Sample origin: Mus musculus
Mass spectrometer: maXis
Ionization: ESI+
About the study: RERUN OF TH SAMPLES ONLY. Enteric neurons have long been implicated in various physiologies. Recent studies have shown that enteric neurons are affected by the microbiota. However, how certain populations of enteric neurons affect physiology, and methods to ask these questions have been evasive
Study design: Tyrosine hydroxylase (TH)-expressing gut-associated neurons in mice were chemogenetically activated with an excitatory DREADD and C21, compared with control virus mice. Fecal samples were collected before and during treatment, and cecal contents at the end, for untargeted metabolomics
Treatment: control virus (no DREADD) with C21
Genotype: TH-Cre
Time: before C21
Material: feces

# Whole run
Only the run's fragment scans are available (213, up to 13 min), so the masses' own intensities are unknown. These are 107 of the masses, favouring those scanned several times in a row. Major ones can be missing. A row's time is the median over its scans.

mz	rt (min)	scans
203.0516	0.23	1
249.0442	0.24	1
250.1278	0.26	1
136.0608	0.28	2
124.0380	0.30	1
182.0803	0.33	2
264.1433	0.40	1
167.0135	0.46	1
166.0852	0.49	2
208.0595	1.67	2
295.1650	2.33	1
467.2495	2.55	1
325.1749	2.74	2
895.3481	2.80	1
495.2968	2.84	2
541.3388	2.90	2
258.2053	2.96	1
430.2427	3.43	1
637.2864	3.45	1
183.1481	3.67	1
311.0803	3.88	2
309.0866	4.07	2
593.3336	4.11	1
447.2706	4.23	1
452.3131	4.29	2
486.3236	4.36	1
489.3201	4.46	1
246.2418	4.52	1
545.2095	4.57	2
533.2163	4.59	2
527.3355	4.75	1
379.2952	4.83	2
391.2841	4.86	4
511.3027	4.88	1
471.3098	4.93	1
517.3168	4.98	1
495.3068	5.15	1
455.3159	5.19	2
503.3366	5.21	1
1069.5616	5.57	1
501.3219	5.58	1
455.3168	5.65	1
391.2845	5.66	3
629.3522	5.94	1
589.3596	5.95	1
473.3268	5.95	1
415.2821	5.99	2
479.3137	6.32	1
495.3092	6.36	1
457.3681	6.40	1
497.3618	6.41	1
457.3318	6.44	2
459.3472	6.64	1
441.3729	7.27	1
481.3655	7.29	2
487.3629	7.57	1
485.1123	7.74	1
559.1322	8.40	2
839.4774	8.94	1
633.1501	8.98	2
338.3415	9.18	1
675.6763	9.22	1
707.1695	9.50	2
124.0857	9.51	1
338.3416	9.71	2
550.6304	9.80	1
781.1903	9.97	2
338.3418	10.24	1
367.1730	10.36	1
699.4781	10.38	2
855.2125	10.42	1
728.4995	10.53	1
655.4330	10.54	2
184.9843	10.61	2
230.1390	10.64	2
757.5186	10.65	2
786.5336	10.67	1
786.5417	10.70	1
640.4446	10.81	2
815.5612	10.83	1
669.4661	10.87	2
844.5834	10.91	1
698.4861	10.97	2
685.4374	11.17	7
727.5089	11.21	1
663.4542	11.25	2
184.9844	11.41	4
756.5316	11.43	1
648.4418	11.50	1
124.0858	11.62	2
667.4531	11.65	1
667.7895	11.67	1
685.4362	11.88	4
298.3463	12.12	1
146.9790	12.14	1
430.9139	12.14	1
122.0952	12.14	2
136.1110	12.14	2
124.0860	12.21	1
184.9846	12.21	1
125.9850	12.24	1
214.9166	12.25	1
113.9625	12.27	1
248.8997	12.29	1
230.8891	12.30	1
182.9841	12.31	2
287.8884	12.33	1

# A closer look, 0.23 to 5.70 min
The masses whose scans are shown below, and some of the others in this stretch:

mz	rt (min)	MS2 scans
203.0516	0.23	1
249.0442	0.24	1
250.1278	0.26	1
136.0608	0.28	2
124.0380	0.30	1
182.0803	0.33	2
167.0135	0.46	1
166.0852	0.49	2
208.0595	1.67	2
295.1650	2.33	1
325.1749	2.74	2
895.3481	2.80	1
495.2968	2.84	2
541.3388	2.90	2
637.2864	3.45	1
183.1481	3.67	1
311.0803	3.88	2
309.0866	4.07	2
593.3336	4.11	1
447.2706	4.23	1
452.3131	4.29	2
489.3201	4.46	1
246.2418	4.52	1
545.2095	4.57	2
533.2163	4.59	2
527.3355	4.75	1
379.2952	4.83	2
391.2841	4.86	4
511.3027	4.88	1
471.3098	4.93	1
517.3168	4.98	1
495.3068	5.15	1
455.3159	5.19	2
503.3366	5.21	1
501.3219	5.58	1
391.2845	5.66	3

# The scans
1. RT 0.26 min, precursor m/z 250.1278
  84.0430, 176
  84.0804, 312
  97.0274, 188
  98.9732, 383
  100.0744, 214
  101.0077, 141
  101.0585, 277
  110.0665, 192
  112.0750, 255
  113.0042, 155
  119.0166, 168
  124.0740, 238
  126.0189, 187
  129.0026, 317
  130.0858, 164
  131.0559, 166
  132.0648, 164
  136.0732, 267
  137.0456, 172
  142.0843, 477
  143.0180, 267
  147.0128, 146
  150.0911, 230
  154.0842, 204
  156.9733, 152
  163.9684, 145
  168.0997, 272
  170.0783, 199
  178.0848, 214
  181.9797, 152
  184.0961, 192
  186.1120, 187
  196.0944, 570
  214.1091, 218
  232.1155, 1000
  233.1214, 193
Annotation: Likely formula C10H19NO6 ([M+H]+, ion C10H20NO6+). Confidence 0.94.
Peak formulas, by exact mass:
84.0430: C4H6NO+ loss of C6H14O5
84.0804: C5H10N+ loss of C5H10O6
97.0274: C5H5O2+
100.0744: C5H10NO+ loss of C5H10O5
101.0585: C5H9O2+ loss of C5H11NO4
112.0750: C6H10NO+ loss of C4H10O5
124.0740: C7H10NO+
130.0858: C6H12NO2+ loss of C4H8O4
132.0648: C5H10NO3+ loss of C5H10O3
136.0732: C8H10NO+
142.0843: C7H12NO2+ loss of C3H8O4
150.0911: C9H12NO+
154.0842: C8H12NO2+
168.0997: C9H14NO2+
170.0783: C8H12NO3+
178.0848: C10H12NO2+
184.0961: C9H14NO3+
186.1120: C9H16NO3+ loss of CH2O2 + H2O
196.0944: C10H14NO3+ loss of 3 H2O
232.1155: C10H18NO5+ loss of H2O
Possible structures for C10H19NO6 [M+H]+ (probability):
O=C(O)CCCCNCC1(O)OCC(O)C1O 0.15
O=C(O)CCCCNCC(=O)C(O)C(O)CO (in silico) 0.08
other 0.77

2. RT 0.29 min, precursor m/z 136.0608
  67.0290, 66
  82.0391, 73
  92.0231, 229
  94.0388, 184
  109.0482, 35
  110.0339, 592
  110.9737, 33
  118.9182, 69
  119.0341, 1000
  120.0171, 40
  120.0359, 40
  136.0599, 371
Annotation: Ion formula C5H6N5+; adduct and structure open. Confidence 1.00.
Peak formulas, by exact mass:
67.0290: C3H3N2+ loss of C2H3N3
82.0391: C3H4N3+ loss of C2H2N2
92.0231: C4H2N3+ loss of CH4N2
94.0388: C4H4N3+ loss of CH2N2
119.0341: C5H3N4+ loss of NH3
136.0599: C5H6N5+ (precursor)

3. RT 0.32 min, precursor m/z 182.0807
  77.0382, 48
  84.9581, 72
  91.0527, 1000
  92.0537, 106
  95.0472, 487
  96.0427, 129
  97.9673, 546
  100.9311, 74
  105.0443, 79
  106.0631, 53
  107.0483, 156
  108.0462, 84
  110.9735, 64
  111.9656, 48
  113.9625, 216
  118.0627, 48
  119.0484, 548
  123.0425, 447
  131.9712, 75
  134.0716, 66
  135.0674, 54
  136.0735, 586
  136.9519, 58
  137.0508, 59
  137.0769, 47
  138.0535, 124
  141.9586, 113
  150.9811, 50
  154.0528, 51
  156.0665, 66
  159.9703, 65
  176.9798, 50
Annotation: [M+H]+ of C9H11NO3. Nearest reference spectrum Tyrosine, NC(Cc1ccc(O)cc1)C(=O)O; the fit is partial, so an isomer is as likely.
Peak formulas, by exact mass:
77.0382: C6H5+ loss of C3H7NO3
91.0527: C7H7+ loss of C2H5NO3
95.0472: C6H7O+ loss of C3H5NO2
107.0483: C7H7O+ loss of C2H5NO2
119.0484: C8H7O+ loss of CH5NO2
123.0425: C7H7O2+ loss of C2H5NO
136.0735: C8H10NO+ loss of CH2O2

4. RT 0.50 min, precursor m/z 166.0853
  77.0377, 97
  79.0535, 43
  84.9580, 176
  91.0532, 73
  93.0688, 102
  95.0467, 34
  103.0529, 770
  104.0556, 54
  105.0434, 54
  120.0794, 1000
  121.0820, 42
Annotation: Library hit: Phenylalanine; C9H11NO2; [M+H]+; c1cccc(CC(N)C(=O)O)c1. Regioisomers cannot be ruled out by MS2.
Peak formulas, by exact mass:
79.0535: C6H7+ (piece *c1ccccc1)
91.0532: C7H7+ benzyl/tropylium
93.0688: C7H9+ (piece *Cc1ccccc1)
103.0529: C8H7+ loss of CH5NO2
120.0794: C8H10N+ phenylalanine immonium

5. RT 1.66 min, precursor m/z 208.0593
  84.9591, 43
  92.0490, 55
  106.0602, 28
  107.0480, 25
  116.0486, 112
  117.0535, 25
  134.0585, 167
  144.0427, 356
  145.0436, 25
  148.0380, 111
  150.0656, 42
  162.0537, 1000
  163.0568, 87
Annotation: Likely formula C10H9NO4 ([M+H]+, ion C10H10NO4+). Confidence 1.00.
Peak formulas, by exact mass:
92.0490: C6H6N+ loss of C4H4O4
116.0486: C8H6N+ loss of C2H4O4
134.0585: C8H8NO+ loss of C2H2O3
144.0427: C9H6NO+ loss of CH2O2 + H2O
148.0380: C8H6NO2+ loss of C2H4O2
162.0537: C9H8NO2+ loss of CH2O2
Possible structures for C10H9NO4 [M+H]+ (probability):
2-(7-hydroxy-2-oxo-1,3-dihydroindol-3-yl)acetic acid, O=C(O)CC1C(=O)Nc2c(O)cccc21 0.14
2-(6-hydroxy-2-oxo-1,3-dihydroindol-3-yl)acetic acid, O=C(O)CC1C(=O)Nc2cc(O)ccc21 0.05
2-(5-hydroxy-2-oxo-1,3-dihydroindol-3-yl)acetic acid, O=C(O)CC1C(=O)Nc2ccc(O)cc21 (in silico) 0.03
other 0.78

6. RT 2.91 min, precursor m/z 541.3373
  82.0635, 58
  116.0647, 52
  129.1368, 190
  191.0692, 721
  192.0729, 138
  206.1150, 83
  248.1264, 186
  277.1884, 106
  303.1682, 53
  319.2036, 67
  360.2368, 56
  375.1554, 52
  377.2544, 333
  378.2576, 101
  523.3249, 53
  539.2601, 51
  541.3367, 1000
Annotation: Likely formula C30H44N4O5 ([M+H]+, ion C30H45N4O5+). Confidence 0.92.
Peak formulas, by exact mass:
82.0635: C5H8N+
129.1368: C7H17N2+
191.0692: C11H11O3+
206.1150: C12H16NO2+
248.1264: C14H18NO3+
277.1884: C16H25N2O2+
303.1682: C17H23N2O3+
319.2036: C23H27O+
377.2544: C25H33N2O+ loss of C5H12N2O4
523.3249: C30H43N4O4+ loss of H2O
541.3367: C30H45N4O5+ (precursor)

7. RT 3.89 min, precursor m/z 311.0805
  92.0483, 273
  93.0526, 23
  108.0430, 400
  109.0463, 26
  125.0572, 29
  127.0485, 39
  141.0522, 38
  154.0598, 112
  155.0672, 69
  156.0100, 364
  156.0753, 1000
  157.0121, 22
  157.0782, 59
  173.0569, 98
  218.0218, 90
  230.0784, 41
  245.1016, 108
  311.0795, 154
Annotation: Neutral formula C12H14N4O4S ([M+H]+); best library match Sulfadimethoxine, SMILES COc1cc(NS(=O)(=O)c2ccc(N)cc2)nc(OC)n1. Could also be Sulfadoxine (COc1ncnc(NS(=O)(=O)c2ccc(N)cc2)c1OC).
Peak formulas, by exact mass:
92.0483: C6H6N+
108.0430: C6H6NO+
127.0485: C5H7N2O2+ loss of C7H8N2O2S
154.0598: C6H8N3O2+ loss of C6H7NO2S
156.0100: C6H6NO2S+ loss of C6H9N3O2
156.0753: C6H10N3O2+ loss of C6H5NO2S
218.0218: C6H8N3O4S+ loss of C6H7N
245.1016: C12H13N4O2+ loss of H2O2S
311.0795: C12H15N4O4S+ (precursor)

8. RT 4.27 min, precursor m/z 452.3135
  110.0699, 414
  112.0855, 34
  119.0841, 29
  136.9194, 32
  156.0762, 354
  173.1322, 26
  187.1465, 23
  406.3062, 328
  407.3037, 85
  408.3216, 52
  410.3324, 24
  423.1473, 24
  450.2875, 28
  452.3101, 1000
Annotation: Likely formula C24H41N3O5 ([M+H]+, ion C24H42N3O5+). Confidence 0.94.
Peak formulas, by exact mass:
110.0699: C5H8N3+
112.0855: C5H10N3+
119.0841: C9H11+
156.0762: C6H10N3O2+
173.1322: C13H17+
187.1465: C14H19+
452.3101: C24H42N3O5+ (precursor)
Possible structures for C24H41N3O5 [M+H]+ (probability):
O=C(O)CCCCCCCCCCCCCCCCC(=O)NC(Cc1cnc[nH]1)C(=O)O (in silico) 0.12
O=C(CCCCCCCC1OC1CCCCCCCCO)NC(Cc1cnc[nH]1)C(=O)O (in silico) 0.04
other 0.84

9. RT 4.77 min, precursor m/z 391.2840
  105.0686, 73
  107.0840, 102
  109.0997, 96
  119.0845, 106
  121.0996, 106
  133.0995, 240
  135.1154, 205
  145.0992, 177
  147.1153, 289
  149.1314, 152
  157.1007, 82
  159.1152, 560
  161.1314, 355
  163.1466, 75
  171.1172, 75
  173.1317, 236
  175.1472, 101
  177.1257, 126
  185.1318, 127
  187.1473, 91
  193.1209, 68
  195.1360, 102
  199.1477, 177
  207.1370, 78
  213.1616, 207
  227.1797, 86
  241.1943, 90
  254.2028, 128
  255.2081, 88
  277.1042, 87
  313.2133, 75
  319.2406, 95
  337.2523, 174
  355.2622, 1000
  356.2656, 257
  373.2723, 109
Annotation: Likely formula C24H38O4 ([M+H]+, ion C24H39O4+). Confidence 0.81. Class: Steroids and steroid derivatives.
Peak formulas, by exact mass:
105.0686: C8H9+
107.0840: C8H11+
109.0997: C8H13+
119.0845: C9H11+
121.0996: C9H13+
133.0995: C10H13+
135.1154: C10H15+
145.0992: C11H13+
147.1153: C11H15+
149.1314: C11H17+
157.1007: C12H13+
159.1152: C12H15+
161.1314: C12H17+
163.1466: C12H19+
173.1317: C13H17+
175.1472: C13H19+
177.1257: C12H17O+
185.1318: C14H17+
187.1473: C14H19+
193.1209: C12H17O2+ loss of C12H22O2
195.1360: C12H19O2+ loss of C12H20O2
199.1477: C15H19+ loss of C9H20O4
207.1370: C13H19O2+ loss of C11H20O2
213.1616: C16H21+ loss of C8H18O4
241.1943: C18H25+ loss of C6H14O4
255.2081: C19H27+ loss of C5H12O4
313.2133: C21H29O2+
319.2406: C24H31+
355.2622: C24H35O2+ loss of 2 H2O
373.2723: C24H37O3+ loss of H2O
Possible structures (probability):
CC(CCC(=O)O)C1CCC2C3CC(=O)C4CC(O)CCC4(C)C3CCC12C as [M+H]+ 0.16
3beta,7beta-Dihydroxychol-5-en-24-oic Acid, CC(CCC(=O)O)C1CCC2C3C(O)C=C4CC(O)CCC4(C)C3CCC12C as [M+H]+ 0.06
Muricholic acid, CC(CCC(=O)O)C1CCC2C3C(O)C(O)C4CC(O)CCC4(C)C3CCC12C as [M+H-H2O]+ 0.04
12alpha-hydroxy-3-oxo-5beta-cholan-24-oate, CC(CCC(=O)O)C1CCC2C3CCC4CC(=O)CCC4(C)C3CC(O)C12C as [M+H]+ 0.04
other 0.70

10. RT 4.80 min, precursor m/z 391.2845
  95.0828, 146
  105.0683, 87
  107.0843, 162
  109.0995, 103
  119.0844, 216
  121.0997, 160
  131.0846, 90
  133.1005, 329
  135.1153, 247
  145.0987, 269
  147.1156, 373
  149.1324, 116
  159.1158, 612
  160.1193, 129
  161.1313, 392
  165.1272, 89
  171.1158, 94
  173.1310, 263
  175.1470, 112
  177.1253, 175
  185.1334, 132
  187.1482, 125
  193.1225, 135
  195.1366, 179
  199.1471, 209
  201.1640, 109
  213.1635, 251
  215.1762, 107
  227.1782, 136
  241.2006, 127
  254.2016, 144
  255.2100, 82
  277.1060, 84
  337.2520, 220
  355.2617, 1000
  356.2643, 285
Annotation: Likely formula C24H38O4 ([M+H]+, ion C24H39O4+). Confidence 0.80.
Peak formulas, by exact mass:
105.0683: C8H9+
107.0843: C8H11+
109.0995: C8H13+
119.0844: C9H11+
121.0997: C9H13+
131.0846: C10H11+
133.1005: C10H13+
135.1153: C10H15+
145.0987: C11H13+
147.1156: C11H15+
159.1158: C12H15+
161.1313: C12H17+
171.1158: C13H15+
173.1310: C13H17+
175.1470: C13H19+
177.1253: C12H17O+
195.1366: C12H19O2+ loss of C12H20O2
199.1471: C15H19+ loss of C9H20O4
215.1762: C16H23+ loss of C8H16O4
227.1782: C17H23+ loss of C7H16O4
255.2100: C19H27+ loss of C5H12O4
337.2520: C24H33O+ loss of 3 H2O
355.2617: C24H35O2+ loss of 2 H2O
Possible structures (probability):
CC(CCC(=O)O)C1CCC2C3CC(=O)C4CC(O)CCC4(C)C3CCC12C as [M+H]+ 0.16
3beta,7beta-Dihydroxychol-5-en-24-oic Acid, CC(CCC(=O)O)C1CCC2C3C(O)C=C4CC(O)CCC4(C)C3CCC12C as [M+H]+ 0.06
Muricholic acid, CC(CCC(=O)O)C1CCC2C3C(O)C(O)C4CC(O)CCC4(C)C3CCC12C as [M+H-H2O]+ 0.04
12alpha-hydroxy-3-oxo-5beta-cholan-24-oate, CC(CCC(=O)O)C1CCC2C3CCC4CC(=O)CCC4(C)C3CC(O)C12C as [M+H]+ 0.04
other 0.70

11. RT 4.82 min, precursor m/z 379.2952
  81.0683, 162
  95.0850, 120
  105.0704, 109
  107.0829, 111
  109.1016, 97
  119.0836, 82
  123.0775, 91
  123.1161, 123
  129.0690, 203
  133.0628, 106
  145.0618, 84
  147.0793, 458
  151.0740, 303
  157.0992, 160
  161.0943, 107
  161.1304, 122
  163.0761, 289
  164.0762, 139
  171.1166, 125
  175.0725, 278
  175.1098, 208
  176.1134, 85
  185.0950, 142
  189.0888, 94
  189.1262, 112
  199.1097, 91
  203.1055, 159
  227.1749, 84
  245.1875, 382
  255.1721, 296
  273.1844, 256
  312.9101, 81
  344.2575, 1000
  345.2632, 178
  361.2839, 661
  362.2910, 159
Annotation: Tentative composition C22H39N2O3+. Confidence 0.54.
Peak formulas, by exact mass:
81.0683: C6H9+
95.0850: C7H11+
119.0836: C9H11+
123.1161: C9H15+
129.0690: C10H9+
133.0628: C9H9O+
147.0793: C10H11O+
151.0740: C9H11O2+
157.0992: C12H13+
161.0943: C11H13O+
161.1304: C12H17+
175.0725: C11H11O2+
175.1098: C12H15O+
185.0950: C13H13O+
189.0888: C12H13O2+
189.1262: C13H17O+ loss of C9H22N2O2
199.1097: C14H15O+
203.1055: C13H15O2+
227.1749: C12H23N2O2+ loss of C10H16O
245.1875: C17H25O+ loss of C5H14N2O2
344.2575: C22H34NO2+ loss of H2O + NH3
361.2839: C22H37N2O2+ loss of H2O

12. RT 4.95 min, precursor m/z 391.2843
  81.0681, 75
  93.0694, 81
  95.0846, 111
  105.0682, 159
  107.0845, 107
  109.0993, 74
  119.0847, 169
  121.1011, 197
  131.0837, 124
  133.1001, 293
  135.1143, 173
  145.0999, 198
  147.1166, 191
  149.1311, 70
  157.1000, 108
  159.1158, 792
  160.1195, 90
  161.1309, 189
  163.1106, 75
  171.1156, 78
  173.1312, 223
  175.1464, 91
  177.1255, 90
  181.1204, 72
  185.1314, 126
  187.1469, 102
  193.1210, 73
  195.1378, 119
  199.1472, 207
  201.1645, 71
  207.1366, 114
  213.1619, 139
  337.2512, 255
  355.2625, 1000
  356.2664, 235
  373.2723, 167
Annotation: Likely formula C24H38O4 ([M+H]+, ion C24H39O4+). Confidence 0.81.
Peak formulas, by exact mass:
81.0681: C6H9+
93.0694: C7H9+
95.0846: C7H11+
105.0682: C8H9+
107.0845: C8H11+
109.0993: C8H13+
119.0847: C9H11+
121.1011: C9H13+
131.0837: C10H11+
133.1001: C10H13+
135.1143: C10H15+
145.0999: C11H13+
147.1166: C11H15+
149.1311: C11H17+
157.1000: C12H13+
159.1158: C12H15+
161.1309: C12H17+
163.1106: C11H15O+
171.1156: C13H15+
173.1312: C13H17+
175.1464: C13H19+
177.1255: C12H17O+
181.1204: C11H17O2+
185.1314: C14H17+
187.1469: C14H19+
193.1210: C12H17O2+ loss of C12H22O2
199.1472: C15H19+ loss of C9H20O4
207.1366: C13H19O2+ loss of C11H20O2
213.1619: C16H21+ loss of C8H18O4
337.2512: C24H33O+ loss of 3 H2O
355.2625: C24H35O2+ loss of 2 H2O
373.2723: C24H37O3+ loss of H2O
Possible structures (probability):
CC(CCC(=O)O)C1CCC2C3CC(=O)C4CC(O)CCC4(C)C3CCC12C as [M+H]+ 0.16
3beta,7beta-Dihydroxychol-5-en-24-oic Acid, CC(CCC(=O)O)C1CCC2C3C(O)C=C4CC(O)CCC4(C)C3CCC12C as [M+H]+ 0.06
Muricholic acid, CC(CCC(=O)O)C1CCC2C3C(O)C(O)C4CC(O)CCC4(C)C3CCC12C as [M+H-H2O]+ 0.04
12alpha-hydroxy-3-oxo-5beta-cholan-24-oate, CC(CCC(=O)O)C1CCC2C3CCC4CC(=O)CCC4(C)C3CC(O)C12C as [M+H]+ 0.04
other 0.70

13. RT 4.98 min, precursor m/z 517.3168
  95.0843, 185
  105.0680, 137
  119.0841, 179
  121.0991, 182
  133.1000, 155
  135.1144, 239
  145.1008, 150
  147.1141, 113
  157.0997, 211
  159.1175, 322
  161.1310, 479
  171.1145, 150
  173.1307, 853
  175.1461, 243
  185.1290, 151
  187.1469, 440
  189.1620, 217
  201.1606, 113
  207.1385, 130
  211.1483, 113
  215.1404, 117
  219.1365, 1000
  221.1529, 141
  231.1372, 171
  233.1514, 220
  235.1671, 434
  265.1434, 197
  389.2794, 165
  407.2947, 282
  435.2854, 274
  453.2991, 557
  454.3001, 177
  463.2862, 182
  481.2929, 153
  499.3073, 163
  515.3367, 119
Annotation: Likely formula C30H44O7 ([M+H]+, ion C30H45O7+). Confidence 0.94.
Peak formulas, by exact mass:
95.0843: C7H11+
105.0680: C8H9+
119.0841: C9H11+
121.0991: C9H13+
133.1000: C10H13+
135.1144: C10H15+
145.1008: C11H13+
157.0997: C12H13+
161.1310: C12H17+
171.1145: C13H15+
173.1307: C13H17+
175.1461: C13H19+
187.1469: C14H19+
189.1620: C14H21+
201.1606: C15H21+
215.1404: C15H19O+
219.1365: C14H19O2+
221.1529: C14H21O2+
231.1372: C15H19O2+
233.1514: C15H21O2+
235.1671: C15H23O2+
389.2794: C28H37O+
435.2854: C29H39O3+
453.2991: C29H41O4+ loss of CH2O2 + H2O
481.2929: C30H41O5+ loss of 2 H2O

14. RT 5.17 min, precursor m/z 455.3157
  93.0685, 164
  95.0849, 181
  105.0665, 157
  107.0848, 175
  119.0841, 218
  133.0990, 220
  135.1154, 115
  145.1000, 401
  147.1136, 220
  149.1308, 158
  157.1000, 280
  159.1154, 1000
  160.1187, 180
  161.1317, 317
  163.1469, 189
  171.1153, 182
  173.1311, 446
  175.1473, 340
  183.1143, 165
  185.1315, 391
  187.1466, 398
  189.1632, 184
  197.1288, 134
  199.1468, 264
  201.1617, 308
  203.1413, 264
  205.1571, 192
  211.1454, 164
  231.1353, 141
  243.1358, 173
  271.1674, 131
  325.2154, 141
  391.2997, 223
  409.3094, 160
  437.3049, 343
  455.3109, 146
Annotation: Ion formula C29H43O4+; adduct and structure open. Confidence 0.99.
Peak formulas, by exact mass:
93.0685: C7H9+
95.0849: C7H11+
107.0848: C8H11+
119.0841: C9H11+
133.0990: C10H13+
135.1154: C10H15+
145.1000: C11H13+
149.1308: C11H17+
157.1000: C12H13+
159.1154: C12H15+
161.1317: C12H17+
163.1469: C12H19+
171.1153: C13H15+
173.1311: C13H17+
175.1473: C13H19+
183.1143: C14H15+
185.1315: C14H17+
187.1466: C14H19+
189.1632: C14H21+
199.1468: C15H19+
201.1617: C15H21+
203.1413: C14H19O+
205.1571: C14H21O+
211.1454: C16H19+
231.1353: C15H19O2+
243.1358: C16H19O2+
271.1674: C18H23O2+ loss of C11H20O2
325.2154: C22H29O2+ loss of C7H14O2
409.3094: C28H41O2+ loss of CH2O2
455.3109: C29H43O4+ (precursor)

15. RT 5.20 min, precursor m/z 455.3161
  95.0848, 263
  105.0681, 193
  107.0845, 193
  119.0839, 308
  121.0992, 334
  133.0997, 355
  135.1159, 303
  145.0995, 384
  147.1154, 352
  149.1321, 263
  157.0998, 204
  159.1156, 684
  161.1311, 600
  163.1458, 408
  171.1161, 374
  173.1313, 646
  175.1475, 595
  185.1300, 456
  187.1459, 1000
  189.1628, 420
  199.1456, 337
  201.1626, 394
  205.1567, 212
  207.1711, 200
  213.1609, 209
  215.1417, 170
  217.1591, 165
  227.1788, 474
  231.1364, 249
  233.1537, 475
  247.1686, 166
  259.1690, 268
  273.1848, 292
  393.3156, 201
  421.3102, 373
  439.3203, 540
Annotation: Ion formula C29H43O4+; adduct and structure open. Confidence 0.98.
Peak formulas, by exact mass:
95.0848: C7H11+
105.0681: C8H9+
107.0845: C8H11+
119.0839: C9H11+
121.0992: C9H13+
133.0997: C10H13+
135.1159: C10H15+
145.0995: C11H13+
147.1154: C11H15+
149.1321: C11H17+
157.0998: C12H13+
159.1156: C12H15+
161.1311: C12H17+
163.1458: C12H19+
171.1161: C13H15+
173.1313: C13H17+
175.1475: C13H19+
185.1300: C14H17+
187.1459: C14H19+
189.1628: C14H21+
199.1456: C15H19+
201.1626: C15H21+
205.1567: C14H21O+
207.1711: C14H23O+
213.1609: C16H21+
215.1417: C15H19O+
227.1788: C17H23+
231.1364: C15H19O2+
247.1686: C16H23O2+

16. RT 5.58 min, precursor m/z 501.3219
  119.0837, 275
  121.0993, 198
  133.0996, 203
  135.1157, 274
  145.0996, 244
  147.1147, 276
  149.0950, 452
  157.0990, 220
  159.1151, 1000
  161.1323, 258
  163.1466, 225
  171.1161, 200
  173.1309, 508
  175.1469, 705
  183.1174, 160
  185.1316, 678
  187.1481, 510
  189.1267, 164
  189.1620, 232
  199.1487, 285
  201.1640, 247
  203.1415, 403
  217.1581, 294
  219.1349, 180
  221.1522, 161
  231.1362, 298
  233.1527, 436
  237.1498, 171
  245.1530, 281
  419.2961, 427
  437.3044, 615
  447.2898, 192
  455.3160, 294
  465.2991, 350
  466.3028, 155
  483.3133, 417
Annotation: Ion formula C30H45O6+; adduct and structure open. Confidence 1.00.
Peak formulas, by exact mass:
119.0837: C9H11+
121.0993: C9H13+
133.0996: C10H13+
135.1157: C10H15+
145.0996: C11H13+
147.1147: C11H15+
149.0950: C10H13O+
157.0990: C12H13+
159.1151: C12H15+
163.1466: C12H19+
171.1161: C13H15+
173.1309: C13H17+
175.1469: C13H19+
185.1316: C14H17+
189.1267: C13H17O+
189.1620: C14H21+
203.1415: C14H19O+
217.1581: C15H21O+
219.1349: C14H19O2+
221.1522: C14H21O2+
231.1362: C15H19O2+
233.1527: C15H21O2+
245.1530: C16H21O2+
437.3044: C29H41O3+ loss of CH2O2 + H2O
465.2991: C30H41O4+ loss of 2 H2O

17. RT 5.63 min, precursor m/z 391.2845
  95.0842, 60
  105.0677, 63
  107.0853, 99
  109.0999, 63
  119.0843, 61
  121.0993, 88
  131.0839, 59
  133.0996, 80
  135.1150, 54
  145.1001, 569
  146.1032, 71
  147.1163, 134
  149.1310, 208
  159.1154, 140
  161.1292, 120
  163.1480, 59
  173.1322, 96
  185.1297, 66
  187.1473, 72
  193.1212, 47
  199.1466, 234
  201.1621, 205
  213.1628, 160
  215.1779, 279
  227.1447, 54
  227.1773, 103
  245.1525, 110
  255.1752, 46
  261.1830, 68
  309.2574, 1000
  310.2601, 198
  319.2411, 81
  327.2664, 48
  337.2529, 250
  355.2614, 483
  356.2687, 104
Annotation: C24H38O4, seen as [M+H]+. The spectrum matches 12-Ketolithocholic acid, CC(CCC(=O)O)C1CCC2C3CCC4CC(O)CCC4(C)C3CC(=O)C12C (MSI level 2).
Peak formulas, by exact mass:
95.0842: C7H11+
105.0677: C8H9+
107.0853: C8H11+
109.0999: C8H13+
119.0843: C9H11+
121.0993: C9H13+
131.0839: C10H11+
133.0996: C10H13+
135.1150: C10H15+
145.1001: C11H13+
147.1163: C11H15+
149.1310: C11H17+
159.1154: C12H15+
173.1322: C13H17+
185.1297: C14H17+
187.1473: C14H19+
199.1466: C15H19+ loss of C9H20O4
201.1621: C15H21+ loss of C9H18O4
213.1628: C16H21+ loss of C8H18O4
215.1779: C16H23+ loss of C8H16O4
227.1773: C17H23+ loss of C7H16O4
245.1525: C16H21O2+ loss of C8H18O2
319.2411: C24H31+
327.2664: C23H35O+ loss of CH2O2 + H2O
355.2614: C24H35O2+ loss of 2 H2O

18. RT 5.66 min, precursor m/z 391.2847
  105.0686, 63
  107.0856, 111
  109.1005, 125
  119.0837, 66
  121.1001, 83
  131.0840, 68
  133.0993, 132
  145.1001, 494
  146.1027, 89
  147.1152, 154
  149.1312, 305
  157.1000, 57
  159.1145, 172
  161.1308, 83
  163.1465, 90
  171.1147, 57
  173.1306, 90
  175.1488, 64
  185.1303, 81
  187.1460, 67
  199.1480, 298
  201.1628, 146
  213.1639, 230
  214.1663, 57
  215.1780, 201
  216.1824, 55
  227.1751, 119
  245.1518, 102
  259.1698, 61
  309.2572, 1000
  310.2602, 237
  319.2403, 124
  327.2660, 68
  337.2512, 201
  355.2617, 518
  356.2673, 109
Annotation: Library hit: 12-Ketolithocholic acid; C24H38O4; [M+H]+; CC(CCC(=O)O)C1CCC2C3CCC4CC(O)CCC4(C)C3CC(=O)C12C.
Peak formulas, by exact mass:
105.0686: C8H9+
107.0856: C8H11+
109.1005: C8H13+
119.0837: C9H11+
121.1001: C9H13+
131.0840: C10H11+
133.0993: C10H13+
145.1001: C11H13+
147.1152: C11H15+
149.1312: C11H17+
157.1000: C12H13+
159.1145: C12H15+
161.1308: C12H17+
163.1465: C12H19+
171.1147: C13H15+
173.1306: C13H17+
185.1303: C14H17+
187.1460: C14H19+
201.1628: C15H21+ loss of C9H18O4
215.1780: C16H23+ loss of C8H16O4
245.1518: C16H21O2+ loss of C8H18O2
309.2572: C23H33+
319.2403: C24H31+
327.2660: C23H35O+ loss of CH2O2 + H2O
337.2512: C24H33O+ loss of 3 H2O
355.2617: C24H35O2+ loss of 2 H2O

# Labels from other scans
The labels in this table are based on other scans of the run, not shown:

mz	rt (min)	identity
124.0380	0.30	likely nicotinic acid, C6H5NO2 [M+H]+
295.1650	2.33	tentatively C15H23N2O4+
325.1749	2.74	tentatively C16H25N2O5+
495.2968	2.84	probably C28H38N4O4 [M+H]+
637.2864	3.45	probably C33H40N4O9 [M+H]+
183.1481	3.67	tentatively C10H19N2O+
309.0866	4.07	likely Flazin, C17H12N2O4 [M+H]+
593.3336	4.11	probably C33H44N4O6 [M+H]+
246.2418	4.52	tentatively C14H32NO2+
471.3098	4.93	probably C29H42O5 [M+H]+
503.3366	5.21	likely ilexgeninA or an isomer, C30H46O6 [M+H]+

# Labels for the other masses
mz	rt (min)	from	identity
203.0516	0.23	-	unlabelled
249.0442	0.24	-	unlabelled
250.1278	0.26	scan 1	probably C10H19NO6 [M+H]+
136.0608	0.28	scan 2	C5H6N5+
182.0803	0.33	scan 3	tentatively Tyrosine or an isomer, C9H11NO3 [M+H]+
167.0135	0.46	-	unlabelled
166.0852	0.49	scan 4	putatively Phenylalanine, C9H11NO2 [M+H]+
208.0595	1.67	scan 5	probably C10H9NO4 [M+H]+
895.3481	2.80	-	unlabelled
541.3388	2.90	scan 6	probably C30H44N4O5 [M+H]+
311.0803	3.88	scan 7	putatively Sulfadimethoxine or an isomer, C12H14N4O4S [M+H]+, often an added standard
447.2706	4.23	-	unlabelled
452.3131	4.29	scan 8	probably C24H41N3O5 [M+H]+
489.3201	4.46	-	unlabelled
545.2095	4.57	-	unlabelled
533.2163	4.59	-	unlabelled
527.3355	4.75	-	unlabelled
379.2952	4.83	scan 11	tentatively C22H39N2O3+
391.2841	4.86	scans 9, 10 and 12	probably C24H38O4 [M+H]+
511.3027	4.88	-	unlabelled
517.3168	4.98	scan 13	probably C30H44O7 [M+H]+
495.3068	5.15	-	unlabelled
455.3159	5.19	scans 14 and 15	C29H43O4+
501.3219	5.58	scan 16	C30H45O6+
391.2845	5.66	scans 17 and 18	putatively 12-Ketolithocholic acid, C24H38O4 [M+H]+